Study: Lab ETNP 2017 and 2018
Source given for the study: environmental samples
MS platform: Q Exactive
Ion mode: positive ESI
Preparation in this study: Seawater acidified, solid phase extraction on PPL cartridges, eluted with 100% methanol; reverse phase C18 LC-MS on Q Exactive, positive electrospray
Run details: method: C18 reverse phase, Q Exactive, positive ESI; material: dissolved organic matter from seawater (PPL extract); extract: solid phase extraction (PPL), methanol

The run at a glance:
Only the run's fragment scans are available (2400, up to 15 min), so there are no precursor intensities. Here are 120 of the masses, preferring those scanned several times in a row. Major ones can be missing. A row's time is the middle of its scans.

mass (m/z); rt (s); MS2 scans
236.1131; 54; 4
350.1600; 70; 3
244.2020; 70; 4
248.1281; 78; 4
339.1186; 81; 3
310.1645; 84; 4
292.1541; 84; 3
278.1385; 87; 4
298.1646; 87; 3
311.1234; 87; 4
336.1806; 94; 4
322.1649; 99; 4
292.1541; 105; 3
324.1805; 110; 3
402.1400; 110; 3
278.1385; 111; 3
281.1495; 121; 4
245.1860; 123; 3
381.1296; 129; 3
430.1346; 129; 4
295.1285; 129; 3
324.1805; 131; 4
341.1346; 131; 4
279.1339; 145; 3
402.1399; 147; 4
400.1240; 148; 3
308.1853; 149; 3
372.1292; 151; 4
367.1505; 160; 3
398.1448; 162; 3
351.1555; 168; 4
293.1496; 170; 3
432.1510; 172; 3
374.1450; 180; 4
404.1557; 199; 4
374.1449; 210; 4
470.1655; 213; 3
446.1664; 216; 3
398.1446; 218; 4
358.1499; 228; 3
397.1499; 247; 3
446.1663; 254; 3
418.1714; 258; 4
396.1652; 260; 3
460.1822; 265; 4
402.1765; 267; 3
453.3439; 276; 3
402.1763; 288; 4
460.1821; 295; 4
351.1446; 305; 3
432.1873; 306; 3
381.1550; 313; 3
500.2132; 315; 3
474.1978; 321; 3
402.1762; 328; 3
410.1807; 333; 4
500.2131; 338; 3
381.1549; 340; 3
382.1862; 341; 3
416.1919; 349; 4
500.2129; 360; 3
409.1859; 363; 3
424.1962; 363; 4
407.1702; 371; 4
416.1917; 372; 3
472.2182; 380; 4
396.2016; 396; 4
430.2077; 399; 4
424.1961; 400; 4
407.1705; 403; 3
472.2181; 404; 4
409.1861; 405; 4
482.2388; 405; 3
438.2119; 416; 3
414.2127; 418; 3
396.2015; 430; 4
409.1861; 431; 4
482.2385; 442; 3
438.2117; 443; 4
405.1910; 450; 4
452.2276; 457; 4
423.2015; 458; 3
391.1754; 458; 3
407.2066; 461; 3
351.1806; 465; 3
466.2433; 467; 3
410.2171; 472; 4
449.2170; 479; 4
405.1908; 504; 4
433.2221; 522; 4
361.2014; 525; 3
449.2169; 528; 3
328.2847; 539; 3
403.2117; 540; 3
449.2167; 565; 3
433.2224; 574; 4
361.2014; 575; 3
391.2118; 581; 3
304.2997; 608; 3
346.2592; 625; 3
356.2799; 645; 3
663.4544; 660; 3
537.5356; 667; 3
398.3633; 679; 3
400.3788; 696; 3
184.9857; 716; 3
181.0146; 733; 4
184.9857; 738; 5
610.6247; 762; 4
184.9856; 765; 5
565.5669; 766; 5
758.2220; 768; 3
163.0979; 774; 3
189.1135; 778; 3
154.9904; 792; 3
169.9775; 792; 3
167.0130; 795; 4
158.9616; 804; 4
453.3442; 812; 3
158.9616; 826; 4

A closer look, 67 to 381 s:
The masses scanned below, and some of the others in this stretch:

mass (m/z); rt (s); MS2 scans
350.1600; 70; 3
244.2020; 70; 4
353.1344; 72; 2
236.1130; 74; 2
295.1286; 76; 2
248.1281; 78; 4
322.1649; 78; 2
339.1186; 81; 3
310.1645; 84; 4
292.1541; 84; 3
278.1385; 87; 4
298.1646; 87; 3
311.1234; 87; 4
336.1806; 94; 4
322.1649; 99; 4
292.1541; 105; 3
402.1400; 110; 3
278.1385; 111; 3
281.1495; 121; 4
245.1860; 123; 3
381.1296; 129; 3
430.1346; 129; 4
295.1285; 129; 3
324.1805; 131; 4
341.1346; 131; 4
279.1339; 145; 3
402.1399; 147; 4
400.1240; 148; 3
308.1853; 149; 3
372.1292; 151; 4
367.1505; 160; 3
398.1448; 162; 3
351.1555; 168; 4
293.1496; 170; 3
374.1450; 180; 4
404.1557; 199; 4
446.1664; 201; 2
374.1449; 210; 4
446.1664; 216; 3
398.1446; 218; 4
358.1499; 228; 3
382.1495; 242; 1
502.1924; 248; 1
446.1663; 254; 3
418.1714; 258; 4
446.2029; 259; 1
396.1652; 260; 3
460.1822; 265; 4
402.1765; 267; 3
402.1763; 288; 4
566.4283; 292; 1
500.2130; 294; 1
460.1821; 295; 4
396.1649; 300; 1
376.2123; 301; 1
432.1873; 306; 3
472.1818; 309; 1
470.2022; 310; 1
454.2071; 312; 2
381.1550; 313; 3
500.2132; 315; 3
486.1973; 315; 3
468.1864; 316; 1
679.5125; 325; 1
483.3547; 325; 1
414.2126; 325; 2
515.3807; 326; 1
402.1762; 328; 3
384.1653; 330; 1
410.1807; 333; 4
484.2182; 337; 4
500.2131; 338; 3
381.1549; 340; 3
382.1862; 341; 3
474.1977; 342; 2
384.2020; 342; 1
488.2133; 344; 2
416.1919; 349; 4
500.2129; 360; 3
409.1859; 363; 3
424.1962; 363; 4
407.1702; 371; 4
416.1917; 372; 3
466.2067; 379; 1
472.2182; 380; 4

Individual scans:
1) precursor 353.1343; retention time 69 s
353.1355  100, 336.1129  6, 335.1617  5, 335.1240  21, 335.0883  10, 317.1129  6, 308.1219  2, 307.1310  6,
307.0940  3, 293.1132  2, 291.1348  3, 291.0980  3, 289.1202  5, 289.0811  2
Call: Ion formula probably C16H21N2O7+.
Peak assignments:
- 353.1355: C16H21N2O7+ precursor
- 335.1240: C16H19N2O6+ (loss of H2O)
- 317.1129: C16H17N2O5+ (loss of 2 H2O)
- 293.1132: C14H17N2O5+ (loss of C2H4O2)
- 291.1348: C15H19N2O4+ (loss of CH2O3)
- 291.0980: C14H15N2O5+ (loss of C2H6O2)
- 289.0811: C14H13N2O5+

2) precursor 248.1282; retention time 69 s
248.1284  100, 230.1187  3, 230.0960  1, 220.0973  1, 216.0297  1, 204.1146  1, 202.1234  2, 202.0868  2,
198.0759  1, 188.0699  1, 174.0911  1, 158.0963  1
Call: Composition C14H18NO3+; not identified further.
Peak assignments:
- 248.1284: C14H18NO3+ precursor
- 220.0973: C12H14NO3+ (loss of C2H4)
- 204.1146: C13H16O2+•
- 202.1234: C13H16NO+ (loss of CH2O2)
- 202.0868: C12H12NO2+ (loss of C2H6O)
- 188.0699: C11H10NO2+ (loss of C3H8O)
- 174.0911: C11H12NO+ (loss of C3H6O2)
- 158.0963: C11H12N+ (loss of C3H6O3)

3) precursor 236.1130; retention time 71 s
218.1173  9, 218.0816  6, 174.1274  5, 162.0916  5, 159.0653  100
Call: Tentatively triacetin, CC(=O)OCC(COC(C)=O)OC(C)=O (C9H14O6, [M+NH4]+).
Peak assignments:
- 159.0653: C7H11O4+ (loss of C2H7NO2)
Ranked candidates for C9H14O6 [M+NH4]+:
- triacetin, CC(=O)OCC(COC(C)=O)OC(C)=O, p=0.62
- 1,1-diacetyloxypropan-2-yl acetate, CC(=O)OC(C)C(OC(C)=O)OC(C)=O, p=0.04
- other, p=0.34

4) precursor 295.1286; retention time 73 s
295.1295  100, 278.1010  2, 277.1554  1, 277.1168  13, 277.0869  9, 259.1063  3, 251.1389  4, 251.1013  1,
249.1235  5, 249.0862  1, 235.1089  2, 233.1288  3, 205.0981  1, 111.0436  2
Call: Composition C14H19N2O5+; not identified further.

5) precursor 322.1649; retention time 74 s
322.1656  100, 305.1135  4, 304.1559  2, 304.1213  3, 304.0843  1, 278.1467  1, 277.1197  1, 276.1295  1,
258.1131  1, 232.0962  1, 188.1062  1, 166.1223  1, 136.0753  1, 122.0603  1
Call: Ion formula probably C17H24NO5+. This scan alone may not settle the call.

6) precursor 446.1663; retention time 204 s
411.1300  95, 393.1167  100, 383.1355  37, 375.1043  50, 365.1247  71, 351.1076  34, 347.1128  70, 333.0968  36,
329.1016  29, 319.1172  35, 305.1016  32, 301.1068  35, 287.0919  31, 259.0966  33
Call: Likely formula C19H24O11 ([M+NH4]+, ion C19H28NO11+).
Peak assignments:
- 411.1300: C19H23O10+ (loss of H2O + NH3)
- 393.1167: C19H21O9+ (loss of 2 H2O + NH3)
- 351.1076: C17H19O8+
- 347.1128: C18H19O7+
- 333.0968: C17H17O7+
- 329.1016: C18H17O6+
- 319.1172: C17H19O6+
- 305.1016: C16H17O6+
- 301.1068: C17H17O5+
- 287.0919: C16H15O5+

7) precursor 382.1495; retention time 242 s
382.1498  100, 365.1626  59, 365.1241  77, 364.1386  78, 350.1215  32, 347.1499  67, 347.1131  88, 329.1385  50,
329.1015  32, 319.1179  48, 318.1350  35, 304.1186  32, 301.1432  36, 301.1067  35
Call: Composition C18H24NO8+; not identified further.
Peak assignments:
- 382.1498: C18H24NO8+ precursor
- 365.1241: C18H21O8+ (loss of NH3)
- 364.1386: C18H22NO7+ (loss of H2O)
- 347.1131: C18H19O7+ (loss of H2O + NH3)
- 329.1015: C18H17O6+ (loss of 2 H2O + NH3)
- 319.1179: C17H19O6+ (loss of CH5NO2)
- 304.1186: C16H18NO5+ (loss of C2H6O3)
- 301.1067: C17H17O5+

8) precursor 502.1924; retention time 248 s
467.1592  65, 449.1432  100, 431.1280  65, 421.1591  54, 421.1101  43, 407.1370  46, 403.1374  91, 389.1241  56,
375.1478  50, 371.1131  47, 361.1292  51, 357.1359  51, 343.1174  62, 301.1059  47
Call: Composition C22H32NO12+; not identified further.
Peak assignments:
- 449.1432: C22H25O10+ (loss of 2 H2O + NH3)
- 421.1591: C17H27NO11+•
- 403.1374: C21H23O8+
- 389.1241: C20H21O8+
- 371.1131: C20H19O7+
- 361.1292: C19H21O7+
- 343.1174: C19H19O6+

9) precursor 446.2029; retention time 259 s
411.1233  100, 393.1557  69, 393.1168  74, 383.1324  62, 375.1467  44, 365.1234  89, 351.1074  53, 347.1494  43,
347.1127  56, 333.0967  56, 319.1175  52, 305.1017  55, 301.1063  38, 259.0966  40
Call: Likely formula C20H28O10 ([M+NH4]+, ion C20H32NO10+).
Peak assignments:
- 393.1557: C20H25O8+ (loss of 2 H2O + NH3)
- 383.1324: C18H23O9+
- 365.1234: C18H21O8+
- 351.1074: C17H19O8+
- 347.1494: C19H23O6+
- 347.1127: C18H19O7+
- 333.0967: C17H17O7+
- 319.1175: C17H19O6+
- 301.1063: C17H17O5+

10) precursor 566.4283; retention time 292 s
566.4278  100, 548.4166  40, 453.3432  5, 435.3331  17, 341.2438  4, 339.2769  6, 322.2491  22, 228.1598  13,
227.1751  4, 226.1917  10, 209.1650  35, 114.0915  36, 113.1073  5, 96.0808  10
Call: Tentatively O=C1CCCCCNC(=O)CCCCCNC(=O)CCCCCNC(=O)CCCCCNC(=O)CCCCCN1 (C30H55N5O5, [M+H]+).
Peak assignments:
- 566.4278: C30H56N5O5+ precursor
- 548.4166: C30H54N5O4+ (loss of H2O)
- 453.3432: C24H45N4O4+ (loss of C6H11NO)
- 435.3331: C24H43N4O3+ (loss of C6H13NO2)
- 341.2438: C18H33N2O4+
- 322.2491: C18H32N3O2+
- 228.1598: C12H22NO3+
- 227.1751: C12H23N2O2+
- 226.1917: C12H24N3O+
- 209.1650: C12H21N2O+
- 114.0915: C6H12NO+
- 113.1073: C6H13N2+
- 96.0808: C6H10N+
Ranked candidates for C30H55N5O5 [M+H]+:
- O=C1CCCCCNC(=O)CCCCCNC(=O)CCCCCNC(=O)CCCCCNC(=O)CCCCCN1, p=0.58
- other, p=0.42

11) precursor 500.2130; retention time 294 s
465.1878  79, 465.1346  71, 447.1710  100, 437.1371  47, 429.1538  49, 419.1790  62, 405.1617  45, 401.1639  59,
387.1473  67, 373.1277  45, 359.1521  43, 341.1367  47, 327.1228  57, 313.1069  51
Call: Ion formula probably C23H34NO11+.

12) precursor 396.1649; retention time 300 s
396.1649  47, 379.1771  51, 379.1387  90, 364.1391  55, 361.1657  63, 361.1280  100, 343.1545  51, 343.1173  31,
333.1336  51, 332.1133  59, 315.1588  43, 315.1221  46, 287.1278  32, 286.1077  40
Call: Ion formula probably C19H26NO8+.
Peak assignments:
- 396.1649: C19H26NO8+ precursor
- 379.1387: C19H23O8+ (loss of NH3)
- 364.1391: C18H22NO7+ (loss of CH4O)
- 361.1280: C19H21O7+ (loss of H2O + NH3)
- 343.1173: C19H19O6+ (loss of 2 H2O + NH3)
- 333.1336: C18H21O6+ (loss of CH5NO2)
- 332.1133: C17H18NO6+
- 315.1221: C18H19O5+
- 287.1278: C17H19O4+ (loss of C2H7NO4)
- 286.1077: C16H16NO4+

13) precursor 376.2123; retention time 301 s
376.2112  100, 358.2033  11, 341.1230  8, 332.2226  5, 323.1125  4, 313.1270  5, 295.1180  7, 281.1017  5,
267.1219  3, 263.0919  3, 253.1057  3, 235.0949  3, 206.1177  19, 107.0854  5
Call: Composition C21H30NO5+; not identified further. This scan alone may not settle the call.

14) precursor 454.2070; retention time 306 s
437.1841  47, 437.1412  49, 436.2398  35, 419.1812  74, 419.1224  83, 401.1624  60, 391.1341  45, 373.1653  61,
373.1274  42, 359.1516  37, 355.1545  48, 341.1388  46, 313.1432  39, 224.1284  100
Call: Composition C22H32NO9+; not identified further.

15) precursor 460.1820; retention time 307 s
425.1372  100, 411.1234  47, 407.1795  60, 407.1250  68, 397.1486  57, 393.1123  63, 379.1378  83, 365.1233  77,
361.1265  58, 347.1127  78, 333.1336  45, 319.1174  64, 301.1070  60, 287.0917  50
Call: Composition C20H30NO11+; not identified further.
Peak assignments:
- 407.1795: C17H29NO10+•
- 397.1486: C19H25O9+ (loss of CH5NO2)
- 379.1378: C19H23O8+
- 365.1233: C18H21O8+
- 347.1127: C18H19O7+
- 333.1336: C18H21O6+
- 319.1174: C17H19O6+
- 301.1070: C17H17O5+

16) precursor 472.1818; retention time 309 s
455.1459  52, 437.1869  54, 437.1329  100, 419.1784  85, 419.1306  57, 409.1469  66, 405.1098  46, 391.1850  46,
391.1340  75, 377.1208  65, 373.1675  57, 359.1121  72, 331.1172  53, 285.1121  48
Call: Composition C21H30NO11+; not identified further.

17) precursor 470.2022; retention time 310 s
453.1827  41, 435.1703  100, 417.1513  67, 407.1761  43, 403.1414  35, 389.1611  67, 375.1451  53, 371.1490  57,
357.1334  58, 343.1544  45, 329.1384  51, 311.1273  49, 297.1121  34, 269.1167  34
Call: Likely formula C22H28O10 ([M+NH4]+, ion C22H32NO10+).
Peak assignments:
- 375.1451: C20H23O7+
- 371.1490: C21H23O6+
- 357.1334: C20H21O6+
- 343.1544: C20H23O5+
- 329.1384: C19H21O5+
- 311.1273: C19H19O4+

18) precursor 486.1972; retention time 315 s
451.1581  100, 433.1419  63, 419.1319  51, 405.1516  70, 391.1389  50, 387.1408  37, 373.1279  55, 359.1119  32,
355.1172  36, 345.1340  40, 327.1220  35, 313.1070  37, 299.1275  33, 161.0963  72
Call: Composition C22H32NO11+; not identified further.
Peak assignments:
- 391.1389: C20H23O8+
- 373.1279: C20H21O7+
- 359.1119: C19H19O7+
- 355.1172: C20H19O6+
- 345.1340: C19H21O6+
- 327.1220: C19H19O5+
- 161.0963: C11H13O+

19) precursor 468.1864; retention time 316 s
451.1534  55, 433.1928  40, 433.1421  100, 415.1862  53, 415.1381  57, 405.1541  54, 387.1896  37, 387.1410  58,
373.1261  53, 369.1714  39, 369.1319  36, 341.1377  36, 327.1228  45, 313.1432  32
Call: Composition C22H30NO10+; not identified further.
Peak assignments:
- 415.1381: C22H23O8+ (loss of 2 H2O + NH3)
- 405.1541: C21H25O8+ (loss of CH5NO2)
- 341.1377: C20H21O5+
- 327.1228: C19H19O5+
- 313.1432: C19H21O4+ (loss of C3H9NO6)

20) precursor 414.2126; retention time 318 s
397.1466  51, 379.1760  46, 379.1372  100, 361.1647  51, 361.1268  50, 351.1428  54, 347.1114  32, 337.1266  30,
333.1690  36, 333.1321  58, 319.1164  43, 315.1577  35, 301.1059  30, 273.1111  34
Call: Composition C20H32NO8+; not identified further.

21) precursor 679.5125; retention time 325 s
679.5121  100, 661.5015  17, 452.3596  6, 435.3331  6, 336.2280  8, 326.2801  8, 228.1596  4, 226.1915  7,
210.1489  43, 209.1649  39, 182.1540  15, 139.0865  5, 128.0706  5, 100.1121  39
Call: [M+H]+ of C36H66N6O6; a weak lead is O=C1CCCCC(=O)NCCCCCCNC(=O)CCCCC(=O)NCCCCCCNC(=O)CCCCC(=O)NCCCCCCN1 or something close to it. Likely class: Lactams.
Peak assignments:
- 679.5121: C36H67N6O6+ precursor
- 661.5015: C36H65N6O5+ (loss of H2O)
- 452.3596: C24H46N5O3+
- 435.3331: C24H43N4O3+
- 336.2280: C18H30N3O3+
- 326.2801: C18H36N3O2+
- 228.1596: C12H22NO3+
- 226.1915: C12H24N3O+
- 210.1489: C12H20NO2+
- 209.1649: C12H21N2O+
- 182.1540: C11H20NO+
- 139.0865: C7H11N2O+
- 128.0706: C6H10NO2+
- 100.1121: C6H14N+
Ranked candidates for C36H66N6O6 [M+H]+:
- O=C1CCCCC(=O)NCCCCCCNC(=O)CCCCC(=O)NCCCCCCNC(=O)CCCCC(=O)NCCCCCCN1, p=0.35
- other, p=0.65

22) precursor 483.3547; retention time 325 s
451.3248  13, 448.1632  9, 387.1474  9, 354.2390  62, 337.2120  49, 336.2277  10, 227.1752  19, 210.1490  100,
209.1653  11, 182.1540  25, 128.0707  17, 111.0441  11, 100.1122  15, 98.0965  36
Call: Likely formula C25H46N4O5 ([M+H]+, ion C25H47N4O5+).
Peak assignments:
- 354.2390: C18H32N3O4+ (loss of C7H15NO)
- 337.2120: C18H29N2O4+ (loss of C7H18N2O)
- 336.2277: C18H30N3O3+ (loss of C7H17NO2)
- 227.1752: C12H23N2O2+
- 210.1490: C12H20NO2+
- 209.1653: C12H21N2O+
- 182.1540: C11H20NO+
- 128.0707: C6H10NO2+
- 111.0441: C6H7O2+
- 100.1122: C6H14N+
- 98.0965: C6H12N+

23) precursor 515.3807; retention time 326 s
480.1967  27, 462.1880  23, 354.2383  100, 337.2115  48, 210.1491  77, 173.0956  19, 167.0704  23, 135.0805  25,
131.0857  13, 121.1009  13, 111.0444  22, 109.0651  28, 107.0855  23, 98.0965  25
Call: Low-mass fragments fit 167.0704 C9H11O3+, 135.0805 C9H11O+, 131.0857 C10H11+, 121.1009 C9H13+, 111.0444 C6H7O2+, 109.0651 C7H9O+, 107.0855 C8H11+, 98.0965 C6H12N+. Formula candidates: C26H51N4O6+ 0.15.

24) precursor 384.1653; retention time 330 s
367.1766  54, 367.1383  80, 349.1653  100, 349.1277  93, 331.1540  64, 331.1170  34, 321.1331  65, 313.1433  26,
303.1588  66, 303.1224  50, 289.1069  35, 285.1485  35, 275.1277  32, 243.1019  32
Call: Likely formula C18H22O8 ([M+NH4]+, ion C18H26NO8+).
Peak assignments:
- 367.1383: C18H23O8+ (loss of NH3)
- 349.1277: C18H21O7+ (loss of H2O + NH3)
- 331.1170: C18H19O6+ (loss of 2 H2O + NH3)
- 321.1331: C17H21O6+ (loss of CH5NO2)
- 303.1224: C17H19O5+
- 289.1069: C16H17O5+
- 275.1277: C16H19O4+ (loss of C2H7NO4)
- 243.1019: C15H15O3+

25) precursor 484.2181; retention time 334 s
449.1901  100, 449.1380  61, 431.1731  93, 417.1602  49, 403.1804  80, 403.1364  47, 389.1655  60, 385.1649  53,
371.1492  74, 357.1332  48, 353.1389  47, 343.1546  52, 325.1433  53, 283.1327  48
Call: Likely formula C23H30O10 ([M+NH4]+, ion C23H34NO10+).

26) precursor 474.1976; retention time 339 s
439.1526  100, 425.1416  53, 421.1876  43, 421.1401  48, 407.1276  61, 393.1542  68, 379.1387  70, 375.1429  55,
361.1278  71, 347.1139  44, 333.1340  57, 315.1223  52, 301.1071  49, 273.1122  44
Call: Composition C21H32NO11+; not identified further.
Peak assignments:
- 393.1542: C20H25O8+
- 379.1387: C19H23O8+
- 375.1429: C20H23O7+
- 361.1278: C19H21O7+
- 347.1139: C18H19O7+
- 333.1340: C18H21O6+
- 315.1223: C18H19O5+

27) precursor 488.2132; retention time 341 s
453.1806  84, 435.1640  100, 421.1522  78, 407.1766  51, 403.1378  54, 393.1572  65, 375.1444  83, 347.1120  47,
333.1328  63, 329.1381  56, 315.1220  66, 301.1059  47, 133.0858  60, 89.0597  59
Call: Ion formula probably C22H34NO11+.
Peak assignments:
- 435.1640: C22H27O9+ (loss of 2 H2O + NH3)
- 403.1378: C21H23O8+
- 375.1444: C20H23O7+
- 329.1381: C19H21O5+
- 133.0858: C6H13O3+
- 89.0597: C4H9O2+

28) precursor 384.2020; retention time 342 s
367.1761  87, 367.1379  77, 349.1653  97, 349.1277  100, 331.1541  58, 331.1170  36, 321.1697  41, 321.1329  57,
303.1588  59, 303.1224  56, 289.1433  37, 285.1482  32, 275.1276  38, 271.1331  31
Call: Likely formula C19H26O7 ([M+NH4]+, ion C19H30NO7+).
Peak assignments:
- 367.1761: C19H27O7+ (loss of NH3)
- 349.1653: C19H25O6+ (loss of H2O + NH3)
- 331.1541: C19H23O5+ (loss of 2 H2O + NH3)
- 321.1697: C18H25O5+ (loss of CH5NO2)
- 321.1329: C17H21O6+
- 303.1588: C18H23O4+
- 303.1224: C17H19O5+
- 289.1433: C17H21O4+
- 285.1482: C18H21O3+
- 275.1276: C16H19O4+
- 271.1331: C17H19O3+

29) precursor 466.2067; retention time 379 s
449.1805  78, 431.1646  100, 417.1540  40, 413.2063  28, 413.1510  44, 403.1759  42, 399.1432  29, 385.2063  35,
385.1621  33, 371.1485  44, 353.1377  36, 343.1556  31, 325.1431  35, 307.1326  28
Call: Composition C23H32NO9+; not identified further.
Peak assignments:
- 449.1805: C23H29O9+ (loss of NH3)
- 417.1540: C22H25O8+
- 403.1759: C22H27O7+ (loss of CH5NO2)
- 399.1432: C22H23O7+
- 371.1485: C21H23O6+
- 353.1377: C21H21O5+
- 325.1431: C20H21O4+
- 307.1326: C20H19O3+

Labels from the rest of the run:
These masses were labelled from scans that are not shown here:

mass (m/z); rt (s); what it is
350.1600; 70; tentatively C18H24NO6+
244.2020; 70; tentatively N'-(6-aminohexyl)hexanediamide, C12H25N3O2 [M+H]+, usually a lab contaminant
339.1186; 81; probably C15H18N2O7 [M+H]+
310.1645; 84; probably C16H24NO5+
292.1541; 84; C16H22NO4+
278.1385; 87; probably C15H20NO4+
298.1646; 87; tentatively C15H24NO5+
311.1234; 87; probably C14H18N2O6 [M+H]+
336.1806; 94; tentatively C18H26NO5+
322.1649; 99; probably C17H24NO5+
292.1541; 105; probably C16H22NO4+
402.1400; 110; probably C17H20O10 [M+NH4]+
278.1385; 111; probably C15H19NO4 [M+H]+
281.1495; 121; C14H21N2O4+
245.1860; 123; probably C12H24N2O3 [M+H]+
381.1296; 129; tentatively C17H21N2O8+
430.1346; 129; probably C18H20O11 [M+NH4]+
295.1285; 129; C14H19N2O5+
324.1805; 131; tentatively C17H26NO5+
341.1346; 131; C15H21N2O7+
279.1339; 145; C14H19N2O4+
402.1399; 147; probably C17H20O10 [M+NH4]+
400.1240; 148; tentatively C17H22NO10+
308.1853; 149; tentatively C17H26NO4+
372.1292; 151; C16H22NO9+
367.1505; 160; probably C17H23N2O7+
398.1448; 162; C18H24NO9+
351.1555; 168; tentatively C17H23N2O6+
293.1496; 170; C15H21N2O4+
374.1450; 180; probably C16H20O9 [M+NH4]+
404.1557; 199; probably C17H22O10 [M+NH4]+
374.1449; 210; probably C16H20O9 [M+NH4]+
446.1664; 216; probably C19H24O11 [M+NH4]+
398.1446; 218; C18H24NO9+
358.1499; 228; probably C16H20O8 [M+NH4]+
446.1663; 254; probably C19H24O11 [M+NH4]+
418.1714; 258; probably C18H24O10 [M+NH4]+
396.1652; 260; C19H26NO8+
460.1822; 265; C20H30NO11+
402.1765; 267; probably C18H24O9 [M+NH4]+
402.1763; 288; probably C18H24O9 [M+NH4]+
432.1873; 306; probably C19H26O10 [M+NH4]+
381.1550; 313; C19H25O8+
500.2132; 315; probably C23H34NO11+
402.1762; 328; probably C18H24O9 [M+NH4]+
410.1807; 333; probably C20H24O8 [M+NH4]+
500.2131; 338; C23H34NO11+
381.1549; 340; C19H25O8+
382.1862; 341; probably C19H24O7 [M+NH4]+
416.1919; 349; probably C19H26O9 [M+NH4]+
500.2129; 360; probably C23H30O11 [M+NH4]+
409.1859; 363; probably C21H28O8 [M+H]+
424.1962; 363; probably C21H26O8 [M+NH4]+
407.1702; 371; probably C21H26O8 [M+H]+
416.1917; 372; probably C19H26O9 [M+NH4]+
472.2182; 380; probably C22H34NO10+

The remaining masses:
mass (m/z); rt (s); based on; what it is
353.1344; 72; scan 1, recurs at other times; tentatively C16H21N2O7+ (perhaps background, or a peak's tail)
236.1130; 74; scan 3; tentatively triacetin, C9H14O6 [M+NH4]+
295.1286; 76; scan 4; probably C14H19N2O5+
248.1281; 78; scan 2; C14H18NO3+
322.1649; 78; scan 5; tentatively C17H24NO5+
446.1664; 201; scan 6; probably C19H24O11 [M+NH4]+
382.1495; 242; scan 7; C18H24NO8+
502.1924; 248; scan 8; C22H32NO12+
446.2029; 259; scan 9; probably C20H28O10 [M+NH4]+
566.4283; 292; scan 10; tentatively O=C1CCCCCNC(=O)CCCCCNC(=O)CCCCCNC(=O)CCCCCNC(=O)CCCCCN1, C30H55N5O5 [M+H]+, usually a lab contaminant
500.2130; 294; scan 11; tentatively C23H34NO11+
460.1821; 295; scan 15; C20H30NO11+
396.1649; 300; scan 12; tentatively C19H26NO8+
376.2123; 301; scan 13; probably C21H30NO5+
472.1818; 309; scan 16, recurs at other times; probably C21H30NO11+ (perhaps background, or a peak's tail)
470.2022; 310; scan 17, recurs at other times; probably C22H28O10 [M+NH4]+ (perhaps background, or a peak's tail)
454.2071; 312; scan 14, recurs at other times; probably C22H32NO9+ (perhaps background, or a peak's tail)
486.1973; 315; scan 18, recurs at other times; C22H32NO11+ (perhaps background, or a peak's tail)
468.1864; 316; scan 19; C22H30NO10+
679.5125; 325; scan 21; tentatively O=C1CCCCC(=O)NCCCCCCNC(=O)CCCCC(=O)NCCCCCCNC(=O)CCCCC(=O)NCCCCCCN1 or an isomer, C36H66N6O6 [M+H]+, usually a lab contaminant
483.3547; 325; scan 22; probably C25H46N4O5 [M+H]+
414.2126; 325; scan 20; probably C20H32NO8+
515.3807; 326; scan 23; no label
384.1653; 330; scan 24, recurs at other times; probably C18H22O8 [M+NH4]+ (perhaps background, or a peak's tail)
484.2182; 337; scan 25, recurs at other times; probably C23H30O10 [M+NH4]+ (perhaps background, or a peak's tail)
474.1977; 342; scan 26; C21H32NO11+
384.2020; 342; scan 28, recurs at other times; probably C19H26O7 [M+NH4]+ (perhaps background, or a peak's tail)
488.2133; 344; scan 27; tentatively C22H34NO11+
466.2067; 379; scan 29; C23H32NO9+